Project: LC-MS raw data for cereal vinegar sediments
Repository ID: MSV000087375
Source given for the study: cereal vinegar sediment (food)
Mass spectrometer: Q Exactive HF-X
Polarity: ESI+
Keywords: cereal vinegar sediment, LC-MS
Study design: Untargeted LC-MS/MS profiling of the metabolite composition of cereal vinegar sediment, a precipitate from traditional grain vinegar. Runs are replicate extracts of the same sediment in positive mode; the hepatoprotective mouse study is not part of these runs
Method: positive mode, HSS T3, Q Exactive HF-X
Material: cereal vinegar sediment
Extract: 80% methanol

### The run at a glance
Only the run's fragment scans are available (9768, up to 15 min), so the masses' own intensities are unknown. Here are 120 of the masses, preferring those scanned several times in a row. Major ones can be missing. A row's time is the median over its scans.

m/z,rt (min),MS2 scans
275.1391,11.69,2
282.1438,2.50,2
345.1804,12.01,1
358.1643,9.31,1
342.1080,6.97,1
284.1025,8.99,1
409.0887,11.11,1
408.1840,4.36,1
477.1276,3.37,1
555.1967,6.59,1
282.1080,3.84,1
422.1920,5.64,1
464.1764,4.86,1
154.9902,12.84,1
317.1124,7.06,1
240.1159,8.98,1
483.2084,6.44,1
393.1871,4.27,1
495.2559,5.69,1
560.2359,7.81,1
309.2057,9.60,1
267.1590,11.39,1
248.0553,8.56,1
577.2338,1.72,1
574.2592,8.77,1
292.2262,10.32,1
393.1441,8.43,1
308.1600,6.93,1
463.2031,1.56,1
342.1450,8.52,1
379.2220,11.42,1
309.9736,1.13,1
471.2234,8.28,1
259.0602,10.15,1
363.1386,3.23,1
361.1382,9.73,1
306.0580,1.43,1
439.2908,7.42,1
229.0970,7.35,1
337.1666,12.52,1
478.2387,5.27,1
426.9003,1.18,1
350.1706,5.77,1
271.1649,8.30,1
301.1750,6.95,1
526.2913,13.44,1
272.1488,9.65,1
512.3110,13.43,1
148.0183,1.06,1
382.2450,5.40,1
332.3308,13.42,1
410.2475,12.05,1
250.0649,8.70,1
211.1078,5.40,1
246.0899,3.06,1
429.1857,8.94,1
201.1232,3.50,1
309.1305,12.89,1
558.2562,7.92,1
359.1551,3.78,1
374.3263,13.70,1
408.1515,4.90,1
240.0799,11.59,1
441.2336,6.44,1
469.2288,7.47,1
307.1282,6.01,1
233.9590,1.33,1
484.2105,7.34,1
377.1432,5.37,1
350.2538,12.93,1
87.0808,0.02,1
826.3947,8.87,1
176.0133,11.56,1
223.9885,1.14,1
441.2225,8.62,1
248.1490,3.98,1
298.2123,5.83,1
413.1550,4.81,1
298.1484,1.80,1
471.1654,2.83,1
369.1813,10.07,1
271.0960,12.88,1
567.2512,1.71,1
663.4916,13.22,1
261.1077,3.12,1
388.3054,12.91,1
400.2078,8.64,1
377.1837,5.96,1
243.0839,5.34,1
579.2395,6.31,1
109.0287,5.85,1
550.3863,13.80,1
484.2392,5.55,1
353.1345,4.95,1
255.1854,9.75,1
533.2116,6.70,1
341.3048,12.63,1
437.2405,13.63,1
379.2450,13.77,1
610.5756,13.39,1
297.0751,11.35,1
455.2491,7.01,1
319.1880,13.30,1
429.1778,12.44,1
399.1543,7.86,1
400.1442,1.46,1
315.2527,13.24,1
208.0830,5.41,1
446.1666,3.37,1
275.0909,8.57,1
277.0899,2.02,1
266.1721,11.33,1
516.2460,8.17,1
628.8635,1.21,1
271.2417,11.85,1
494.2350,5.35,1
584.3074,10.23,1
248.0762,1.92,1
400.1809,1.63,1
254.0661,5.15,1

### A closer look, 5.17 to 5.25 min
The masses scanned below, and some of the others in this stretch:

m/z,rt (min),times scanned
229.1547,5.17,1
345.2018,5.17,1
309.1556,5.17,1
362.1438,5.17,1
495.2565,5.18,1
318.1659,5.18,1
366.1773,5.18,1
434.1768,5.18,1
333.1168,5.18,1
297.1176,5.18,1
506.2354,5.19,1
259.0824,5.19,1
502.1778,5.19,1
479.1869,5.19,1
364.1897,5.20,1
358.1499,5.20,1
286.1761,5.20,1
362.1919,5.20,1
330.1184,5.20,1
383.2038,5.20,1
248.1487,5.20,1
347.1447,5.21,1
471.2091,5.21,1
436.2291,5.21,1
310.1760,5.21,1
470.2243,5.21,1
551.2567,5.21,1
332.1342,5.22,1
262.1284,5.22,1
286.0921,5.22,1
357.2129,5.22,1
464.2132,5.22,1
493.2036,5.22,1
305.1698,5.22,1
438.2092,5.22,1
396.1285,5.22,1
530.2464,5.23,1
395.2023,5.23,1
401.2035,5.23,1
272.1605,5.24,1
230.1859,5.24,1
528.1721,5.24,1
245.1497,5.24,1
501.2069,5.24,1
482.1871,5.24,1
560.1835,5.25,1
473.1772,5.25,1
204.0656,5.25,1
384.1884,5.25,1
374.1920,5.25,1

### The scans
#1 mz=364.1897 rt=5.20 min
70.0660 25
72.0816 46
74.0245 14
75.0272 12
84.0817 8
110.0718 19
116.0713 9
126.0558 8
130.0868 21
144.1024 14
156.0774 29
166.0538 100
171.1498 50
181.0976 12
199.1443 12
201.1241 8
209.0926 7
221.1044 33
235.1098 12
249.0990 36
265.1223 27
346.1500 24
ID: Small ions: 171.1498 C9H19N2O+, 156.0774 C6H10N3O2+, 144.1024 C7H14NO2+, 130.0868 C6H12NO2+, 126.0558 C6H8NO2+, 116.0713 C5H10NO2+, 110.0718 C5H8N3+, 84.0817 C5H10N+, 72.0816 C4H10N+. Often a marker: 110.0718 (histidine immonium); isomers are possible. Tentative formulas, best first: C15H30N3O5S+ 0.09.

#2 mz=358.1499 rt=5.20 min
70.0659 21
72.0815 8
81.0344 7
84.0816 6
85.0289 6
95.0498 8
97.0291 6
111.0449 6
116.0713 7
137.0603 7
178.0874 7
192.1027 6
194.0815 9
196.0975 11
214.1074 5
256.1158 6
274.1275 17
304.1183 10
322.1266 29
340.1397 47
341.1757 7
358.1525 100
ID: Ion formula probably C16H24NO8+.
Peaks:
70.0659 = C4H8N+
72.0815 = C4H10N+
81.0344 = C5H5O+
84.0816 = C5H10N+
85.0289 = C4H5O2+
95.0498 = C6H7O+
97.0291 = C5H5O2+
111.0449 = C6H7O2+
116.0713 = C5H10NO2+
137.0603 = C8H9O2+
178.0874 = C10H12NO2+
192.1027 = C11H14NO2+
194.0815 = C10H12NO3+
196.0975 = C10H14NO3+
214.1074 = C10H16NO4+
304.1183 = C16H18NO5+ (loss of 3 H2O)
340.1397 = C16H22NO7+ (loss of H2O)
358.1525 = C16H24NO8+ (precursor)

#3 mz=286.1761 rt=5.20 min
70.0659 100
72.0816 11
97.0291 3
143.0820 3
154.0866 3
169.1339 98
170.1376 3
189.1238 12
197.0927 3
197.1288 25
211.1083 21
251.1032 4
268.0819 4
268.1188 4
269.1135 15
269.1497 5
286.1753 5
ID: Tentatively Pro-Val-Ala, CC(NC(=O)C(NC(=O)C1CCCN1)C(C)C)C(=O)O or a related isomer (C13H23N3O4, [M+H]+). Class: Carboxylic acids and derivatives.
Candidates for C13H23N3O4 [M+H]+, with the chance of each:
Pro-Val-Ala, CC(NC(=O)C(NC(=O)C1CCCN1)C(C)C)C(=O)O (0.16)
none of these (0.84)
Peaks:
70.0659 = C4H8N+
72.0816 = C4H10N+
169.1339 = C9H17N2O+
189.1238 = C8H17N2O3+ (loss of C5H7NO)
197.1288 = C10H17N2O2+ (loss of C3H7NO2)
211.1083 = C10H15N2O3+ (loss of C3H9NO)
286.1753 = C13H24N3O4+ (precursor)

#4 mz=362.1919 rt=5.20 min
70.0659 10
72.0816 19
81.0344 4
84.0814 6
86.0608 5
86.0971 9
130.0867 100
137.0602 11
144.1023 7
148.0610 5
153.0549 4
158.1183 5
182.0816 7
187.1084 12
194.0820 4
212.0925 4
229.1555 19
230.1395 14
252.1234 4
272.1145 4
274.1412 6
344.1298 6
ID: Ion formula probably C15H28N3O7+.
Peaks:
70.0659 = C4H8N+
72.0816 = C4H10N+
84.0814 = C5H10N+
86.0608 = C4H8NO+
86.0971 = C5H12N+
130.0867 = C6H12NO2+
137.0602 = C8H9O2+
144.1023 = C7H14NO2+
148.0610 = C5H10NO4+
158.1183 = C8H16NO2+
182.0816 = C9H12NO3+
187.1084 = C8H15N2O3+
194.0820 = C10H12NO3+
212.0925 = C10H14NO4+
229.1555 = C11H21N2O3+
230.1395 = C11H20NO4+
252.1234 = C13H18NO4+
274.1412 = C11H20N3O5+ (loss of C4H8O2)

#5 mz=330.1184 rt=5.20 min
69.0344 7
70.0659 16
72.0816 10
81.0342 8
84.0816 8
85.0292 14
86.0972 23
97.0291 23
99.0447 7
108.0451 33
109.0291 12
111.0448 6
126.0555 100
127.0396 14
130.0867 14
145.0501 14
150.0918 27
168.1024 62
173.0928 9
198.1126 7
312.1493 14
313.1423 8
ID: Likely formula C14H19NO8 ([M+H]+, ion C14H20NO8+).
Peaks:
69.0344 = C4H5O+
70.0659 = C4H8N+
72.0816 = C4H10N+
81.0342 = C5H5O+
84.0816 = C5H10N+
85.0292 = C4H5O2+
86.0972 = C5H12N+
97.0291 = C5H5O2+
99.0447 = C5H7O2+
108.0451 = C6H6NO+
109.0291 = C6H5O2+
111.0448 = C6H7O2+
126.0555 = C6H8NO2+
127.0396 = C6H7O3+
130.0867 = C6H12NO2+
145.0501 = C6H9O4+
150.0918 = C9H12NO+
168.1024 = C9H14NO2+
198.1126 = C10H16NO3+

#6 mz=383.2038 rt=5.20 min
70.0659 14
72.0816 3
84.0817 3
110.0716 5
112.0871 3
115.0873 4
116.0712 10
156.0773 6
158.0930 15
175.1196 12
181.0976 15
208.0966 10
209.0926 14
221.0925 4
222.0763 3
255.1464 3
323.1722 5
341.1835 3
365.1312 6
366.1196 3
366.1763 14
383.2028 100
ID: Small ions: 158.0930 C6H12N3O2+, 156.0773 C6H10N3O2+, 116.0712 C5H10NO2+, 115.0873 C5H11N2O+, 112.0871 C5H10N3+, 110.0716 C5H8N3+, 70.0659 C4H8N+. Often a marker: 110.0716 (histidine immonium), 70.0659 (proline immonium); isomers are possible. Tentative formulas, best first: C16H27N6O5+ 0.43. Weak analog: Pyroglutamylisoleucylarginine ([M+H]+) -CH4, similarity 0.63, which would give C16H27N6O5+.

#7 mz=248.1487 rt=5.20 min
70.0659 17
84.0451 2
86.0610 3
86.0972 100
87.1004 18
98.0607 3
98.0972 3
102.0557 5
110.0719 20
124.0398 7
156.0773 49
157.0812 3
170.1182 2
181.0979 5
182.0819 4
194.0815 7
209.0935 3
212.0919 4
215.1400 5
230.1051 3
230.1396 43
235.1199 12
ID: Ion formula probably C11H22NO5+. This ion alone may not settle the call.
Peaks:
70.0659 = C4H8N+
86.0972 = C5H12N+
102.0557 = C4H8NO2+
124.0398 = C6H6NO2+
230.1396 = C11H20NO4+ (loss of H2O)

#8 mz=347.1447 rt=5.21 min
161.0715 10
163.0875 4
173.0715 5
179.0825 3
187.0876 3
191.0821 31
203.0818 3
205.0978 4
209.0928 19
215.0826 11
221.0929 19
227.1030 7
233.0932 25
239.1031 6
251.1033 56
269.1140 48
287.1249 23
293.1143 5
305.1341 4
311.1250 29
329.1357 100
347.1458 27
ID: Ion formula C14H23N2O8+; adduct and structure open. Class: Diazines.
Peaks:
161.0715 = C9H9N2O+
173.0715 = C10H9N2O+
205.0978 = C11H13N2O2+
209.0928 = C10H13N2O3+
215.0826 = C12H11N2O2+
221.0929 = C11H13N2O3+
227.1030 = C10H15N2O4+
233.0932 = C12H13N2O3+
239.1031 = C11H15N2O4+
251.1033 = C12H15N2O4+
269.1140 = C12H17N2O5+ (loss of C2H6O3)
287.1249 = C12H19N2O6+ (loss of C2H4O2)
293.1143 = C14H17N2O5+ (loss of 3 H2O)
311.1250 = C14H19N2O6+ (loss of 2 H2O)
329.1357 = C14H21N2O7+ (loss of H2O)
347.1458 = C14H23N2O8+ (precursor)

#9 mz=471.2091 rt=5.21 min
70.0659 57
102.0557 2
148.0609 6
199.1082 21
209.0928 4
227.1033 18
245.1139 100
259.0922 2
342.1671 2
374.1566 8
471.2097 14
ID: Likely formula C20H30N4O9 ([M+H]+, ion C20H31N4O9+). This scan alone may not settle the call.
Peaks:
70.0659 = C4H8N+
148.0609 = C5H10NO4+
199.1082 = C9H15N2O3+
227.1033 = C10H15N2O4+
245.1139 = C10H17N2O5+
374.1566 = C15H24N3O8+ (loss of C5H7NO)
471.2097 = C20H31N4O9+ (precursor)

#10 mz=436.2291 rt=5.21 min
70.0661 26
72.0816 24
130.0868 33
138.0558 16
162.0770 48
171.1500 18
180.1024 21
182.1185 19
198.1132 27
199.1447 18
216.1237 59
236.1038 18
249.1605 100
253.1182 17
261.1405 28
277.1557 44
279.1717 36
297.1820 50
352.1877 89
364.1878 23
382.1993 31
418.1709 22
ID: Losses from the precursor: 3 H2O to 382.1993. Small ions: 171.1500 C9H19N2O+, 162.0770 C6H12NO4+, 138.0558 C7H8NO2+, 130.0868 C6H12NO2+, 72.0816 C4H10N+.

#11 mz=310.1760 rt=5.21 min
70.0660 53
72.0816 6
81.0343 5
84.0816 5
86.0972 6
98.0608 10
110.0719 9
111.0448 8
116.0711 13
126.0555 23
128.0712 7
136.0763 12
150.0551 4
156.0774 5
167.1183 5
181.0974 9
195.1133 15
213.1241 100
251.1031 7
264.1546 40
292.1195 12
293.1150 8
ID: Tentatively Pro-Pro-Pro, O=C(O)C1CCCN1C(=O)C1CCCN1C(=O)C1CCCN1 or a related isomer (C15H23N3O4, [M+H]+). Class: Polypeptides.
Candidates for C15H23N3O4 [M+H]+, with the chance of each:
Pro-Pro-Pro, O=C(O)C1CCCN1C(=O)C1CCCN1C(=O)C1CCCN1 (0.29)
none of these (0.71)
Peaks:
70.0660 = C4H8N+
72.0816 = C4H10N+
81.0343 = C5H5O+
84.0816 = C5H10N+
86.0972 = C5H12N+
98.0608 = C5H8NO+
110.0719 = C5H8N3+
111.0448 = C6H7O2+
116.0711 = C5H10NO2+
126.0555 = C6H8NO2+
128.0712 = C6H10NO2+
136.0763 = C8H10NO+
150.0551 = C8H8NO2+
156.0774 = C6H10N3O2+
167.1183 = C9H15N2O+
181.0974 = C9H13N2O2+
195.1133 = C10H15N2O2+
213.1241 = C10H17N2O3+ (loss of C5H7NO)
251.1031 = C12H15N2O4+ (loss of C3H9N)

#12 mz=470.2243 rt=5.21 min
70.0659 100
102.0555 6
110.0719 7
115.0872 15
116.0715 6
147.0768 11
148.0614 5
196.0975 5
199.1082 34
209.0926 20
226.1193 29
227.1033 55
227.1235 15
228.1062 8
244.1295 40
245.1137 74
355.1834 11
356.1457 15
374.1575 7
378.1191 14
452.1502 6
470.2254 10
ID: Ion formula C20H32N5O8+; adduct and structure open. Class: Polypeptides.
Peaks:
70.0659 = C4H8N+
102.0555 = C4H8NO2+
110.0719 = C5H8N3+
115.0872 = C5H11N2O+
116.0715 = C5H10NO2+
147.0768 = C5H11N2O3+
148.0614 = C5H10NO4+
196.0975 = C10H14NO3+
199.1082 = C9H15N2O3+
209.0926 = C10H13N2O3+
226.1193 = C10H16N3O3+
227.1033 = C10H15N2O4+
244.1295 = C10H18N3O4+
245.1137 = C10H17N2O5+
355.1834 = C12H27N4O8+
356.1457 = C15H22N3O7+
374.1575 = C15H24N3O8+ (loss of C5H8N2)
470.2254 = C20H32N5O8+ (precursor)

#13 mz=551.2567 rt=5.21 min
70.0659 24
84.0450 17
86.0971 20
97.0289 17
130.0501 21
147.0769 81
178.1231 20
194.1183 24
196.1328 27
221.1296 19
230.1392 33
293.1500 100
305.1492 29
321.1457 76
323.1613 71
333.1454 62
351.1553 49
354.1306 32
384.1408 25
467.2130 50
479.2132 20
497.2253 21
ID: Small ions: 147.0769 C5H11N2O3+, 130.0501 C5H8NO3+, 97.0289 C5H5O2+, 86.0971 C5H12N+, 84.0450 C4H6NO+, 70.0659 C4H8N+. Often a marker: 86.0971 (leucine or isoleucine immonium), 84.0450 (glutamate or glutamine fragment), 70.0659 (proline immonium); isomers are possible.

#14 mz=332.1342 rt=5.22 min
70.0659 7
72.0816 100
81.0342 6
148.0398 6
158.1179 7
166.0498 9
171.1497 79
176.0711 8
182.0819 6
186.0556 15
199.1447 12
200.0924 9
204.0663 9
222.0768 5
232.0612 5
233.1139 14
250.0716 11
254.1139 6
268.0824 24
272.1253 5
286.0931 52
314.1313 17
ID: Losses from the precursor: C2H6O to 286.0931. Small ions: 158.1179 C8H16NO2+, 81.0342 C5H5O+, 72.0816 C4H10N+, 70.0659 C4H8N+.

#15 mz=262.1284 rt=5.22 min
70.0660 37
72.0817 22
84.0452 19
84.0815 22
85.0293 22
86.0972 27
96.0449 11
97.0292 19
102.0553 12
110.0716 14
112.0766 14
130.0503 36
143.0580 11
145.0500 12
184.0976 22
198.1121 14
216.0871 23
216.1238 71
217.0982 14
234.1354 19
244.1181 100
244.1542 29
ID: Losses from the precursor: H2O to 244.1181, CH2O2 to 216.1238, C2H6O to 216.0871, C6H8O6 to 86.0972. Small ions: 145.0500 C6H9O4+, 130.0503 C5H8NO3+, 112.0766 C6H10NO+, 110.0716 C5H8N3+, 102.0553 C4H8NO2+, 97.0292 C5H5O2+, 96.0449 C5H6NO+, 86.0972 C5H12N+, 85.0293 C4H5O2+, 84.0815 C5H10N+, 84.0452 C4H6NO+. Often a marker: 86.0972 (leucine or isoleucine immonium), 84.0815 (lysine or pipecolate immonium), 84.0452 (glutamate or glutamine fragment); isomers are possible.

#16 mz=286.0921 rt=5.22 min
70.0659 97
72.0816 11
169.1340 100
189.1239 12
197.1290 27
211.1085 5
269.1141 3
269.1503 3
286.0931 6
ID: Small ions: 72.0816 C4H10N+, 70.0659 C4H8N+. Often a marker: 70.0659 (proline immonium); isomers are possible.

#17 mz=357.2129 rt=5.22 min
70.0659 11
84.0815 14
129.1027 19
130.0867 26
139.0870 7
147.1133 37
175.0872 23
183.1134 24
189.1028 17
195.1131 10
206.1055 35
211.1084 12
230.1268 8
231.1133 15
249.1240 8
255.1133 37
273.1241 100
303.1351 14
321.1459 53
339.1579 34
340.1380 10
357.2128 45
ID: Ion formula probably C16H29N4O5+. The call may need more than this one scan.

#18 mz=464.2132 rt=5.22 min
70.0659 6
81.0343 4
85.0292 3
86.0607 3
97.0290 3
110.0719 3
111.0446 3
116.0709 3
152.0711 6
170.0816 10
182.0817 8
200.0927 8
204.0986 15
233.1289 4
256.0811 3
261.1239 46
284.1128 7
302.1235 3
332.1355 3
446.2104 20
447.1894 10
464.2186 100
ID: Ion formula probably C21H30N5O7+.
Peaks:
70.0659 = C4H8N+
81.0343 = C5H5O+
85.0292 = C4H5O2+
86.0607 = C4H8NO+
97.0290 = C5H5O2+
110.0719 = C5H8N3+
111.0446 = C6H7O2+
116.0709 = C5H10NO2+
152.0711 = C8H10NO2+
170.0816 = C8H12NO3+
182.0817 = C9H12NO3+
200.0927 = C9H14NO4+
204.0986 = C7H14N3O4+
233.1289 = C13H17N2O2+
261.1239 = C14H17N2O3+
284.1128 = C11H16N4O5+•
447.1894 = C21H27N4O7+ (loss of NH3)
464.2186 = C21H30N5O7+ (precursor)

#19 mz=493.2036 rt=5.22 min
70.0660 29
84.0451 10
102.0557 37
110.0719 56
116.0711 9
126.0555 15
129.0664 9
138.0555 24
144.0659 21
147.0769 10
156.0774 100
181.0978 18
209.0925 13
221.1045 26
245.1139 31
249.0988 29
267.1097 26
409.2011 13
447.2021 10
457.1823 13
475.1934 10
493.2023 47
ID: Likely formula C21H28N6O8 ([M+H]+, ion C21H29N6O8+). Class: Polypeptides.
Peaks:
70.0660 = C4H8N+
84.0451 = C4H6NO+
102.0557 = C4H8NO2+
110.0719 = C5H8N3+
116.0711 = C5H10NO2+
126.0555 = C6H8NO2+
129.0664 = C5H9N2O2+
138.0555 = C7H8NO2+
144.0659 = C6H10NO3+
147.0769 = C5H11N2O3+
156.0774 = C6H10N3O2+
181.0978 = C9H13N2O2+
209.0925 = C10H13N2O3+
221.1045 = C10H13N4O2+
245.1139 = C10H17N2O5+
267.1097 = C11H15N4O4+
493.2023 = C21H29N6O8+ (precursor)

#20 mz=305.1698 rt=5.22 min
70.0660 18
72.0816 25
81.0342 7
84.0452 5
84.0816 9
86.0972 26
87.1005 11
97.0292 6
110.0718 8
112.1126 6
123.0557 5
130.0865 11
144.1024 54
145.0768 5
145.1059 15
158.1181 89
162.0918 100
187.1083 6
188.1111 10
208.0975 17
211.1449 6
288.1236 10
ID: Small ions: 158.1181 C8H16NO2+, 145.0768 C9H9N2+, 144.1024 C7H14NO2+, 130.0865 C6H12NO2+, 123.0557 C6H7N2O+, 112.1126 C7H14N+, 110.0718 C5H8N3+, 97.0292 C5H5O2+, 86.0972 C5H12N+, 84.0816 C5H10N+, 84.0452 C4H6NO+, 81.0342 C5H5O+, 72.0816 C4H10N+, 70.0660 C4H8N+. Often a marker: 86.0972 (leucine or isoleucine immonium), 70.0660 (proline immonium); isomers are possible. Tentative formulas, best first: C13H25N2O6+ 0.16.

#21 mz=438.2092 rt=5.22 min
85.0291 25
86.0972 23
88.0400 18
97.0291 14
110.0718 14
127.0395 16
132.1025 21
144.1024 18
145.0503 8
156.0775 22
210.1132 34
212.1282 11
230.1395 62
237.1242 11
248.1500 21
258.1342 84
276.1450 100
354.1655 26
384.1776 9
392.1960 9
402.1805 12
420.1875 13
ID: Small ions: 156.0775 C6H10N3O2+, 145.0503 C6H9O4+, 144.1024 C7H14NO2+, 132.1025 C6H14NO2+, 127.0395 C6H7O3+, 110.0718 C5H8N3+, 97.0291 C5H5O2+, 88.0400 C3H6NO2+, 86.0972 C5H12N+, 85.0291 C4H5O2+. Often a marker: 86.0972 (leucine or isoleucine immonium); isomers are possible.

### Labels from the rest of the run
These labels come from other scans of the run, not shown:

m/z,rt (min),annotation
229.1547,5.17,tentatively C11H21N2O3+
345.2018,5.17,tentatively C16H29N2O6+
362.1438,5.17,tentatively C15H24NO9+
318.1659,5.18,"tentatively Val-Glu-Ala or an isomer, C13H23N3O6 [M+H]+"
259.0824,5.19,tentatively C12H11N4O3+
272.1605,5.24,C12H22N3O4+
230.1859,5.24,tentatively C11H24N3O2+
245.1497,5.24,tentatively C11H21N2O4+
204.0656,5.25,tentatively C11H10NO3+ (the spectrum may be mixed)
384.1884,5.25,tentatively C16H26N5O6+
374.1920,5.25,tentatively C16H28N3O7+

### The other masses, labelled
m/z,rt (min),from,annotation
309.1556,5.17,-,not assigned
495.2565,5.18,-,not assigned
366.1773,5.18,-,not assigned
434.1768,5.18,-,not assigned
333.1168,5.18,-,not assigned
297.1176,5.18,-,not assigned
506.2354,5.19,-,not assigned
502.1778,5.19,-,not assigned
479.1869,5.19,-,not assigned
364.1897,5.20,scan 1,not assigned
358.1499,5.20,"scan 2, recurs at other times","tentatively C16H24NO8+ (perhaps background, or a peak's tail)"
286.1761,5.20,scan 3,"tentatively Pro-Val-Ala or an isomer, C13H23N3O4 [M+H]+"
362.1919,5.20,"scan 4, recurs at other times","tentatively C15H28N3O7+ (perhaps background, or a peak's tail)"
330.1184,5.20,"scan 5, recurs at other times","probably C14H19NO8 [M+H]+ (perhaps background, or a peak's tail)"
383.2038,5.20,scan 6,not assigned
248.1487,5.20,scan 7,tentatively C11H22NO5+
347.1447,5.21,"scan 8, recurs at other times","C14H23N2O8+ (perhaps background, or a peak's tail)"
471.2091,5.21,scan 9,probably C20H30N4O9 [M+H]+
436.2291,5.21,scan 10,not assigned
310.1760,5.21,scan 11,"tentatively Pro-Pro-Pro or an isomer, C15H23N3O4 [M+H]+"
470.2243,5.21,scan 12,C20H32N5O8+
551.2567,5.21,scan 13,not assigned
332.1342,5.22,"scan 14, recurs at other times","not assigned (perhaps background, or a peak's tail)"
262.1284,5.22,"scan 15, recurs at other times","not assigned (perhaps background, or a peak's tail)"
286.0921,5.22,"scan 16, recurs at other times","not assigned (perhaps background, or a peak's tail)"
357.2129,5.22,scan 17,tentatively C16H29N4O5+
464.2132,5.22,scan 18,tentatively C21H30N5O7+
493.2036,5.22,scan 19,probably C21H28N6O8 [M+H]+
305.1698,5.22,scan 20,not assigned
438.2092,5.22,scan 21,not assigned
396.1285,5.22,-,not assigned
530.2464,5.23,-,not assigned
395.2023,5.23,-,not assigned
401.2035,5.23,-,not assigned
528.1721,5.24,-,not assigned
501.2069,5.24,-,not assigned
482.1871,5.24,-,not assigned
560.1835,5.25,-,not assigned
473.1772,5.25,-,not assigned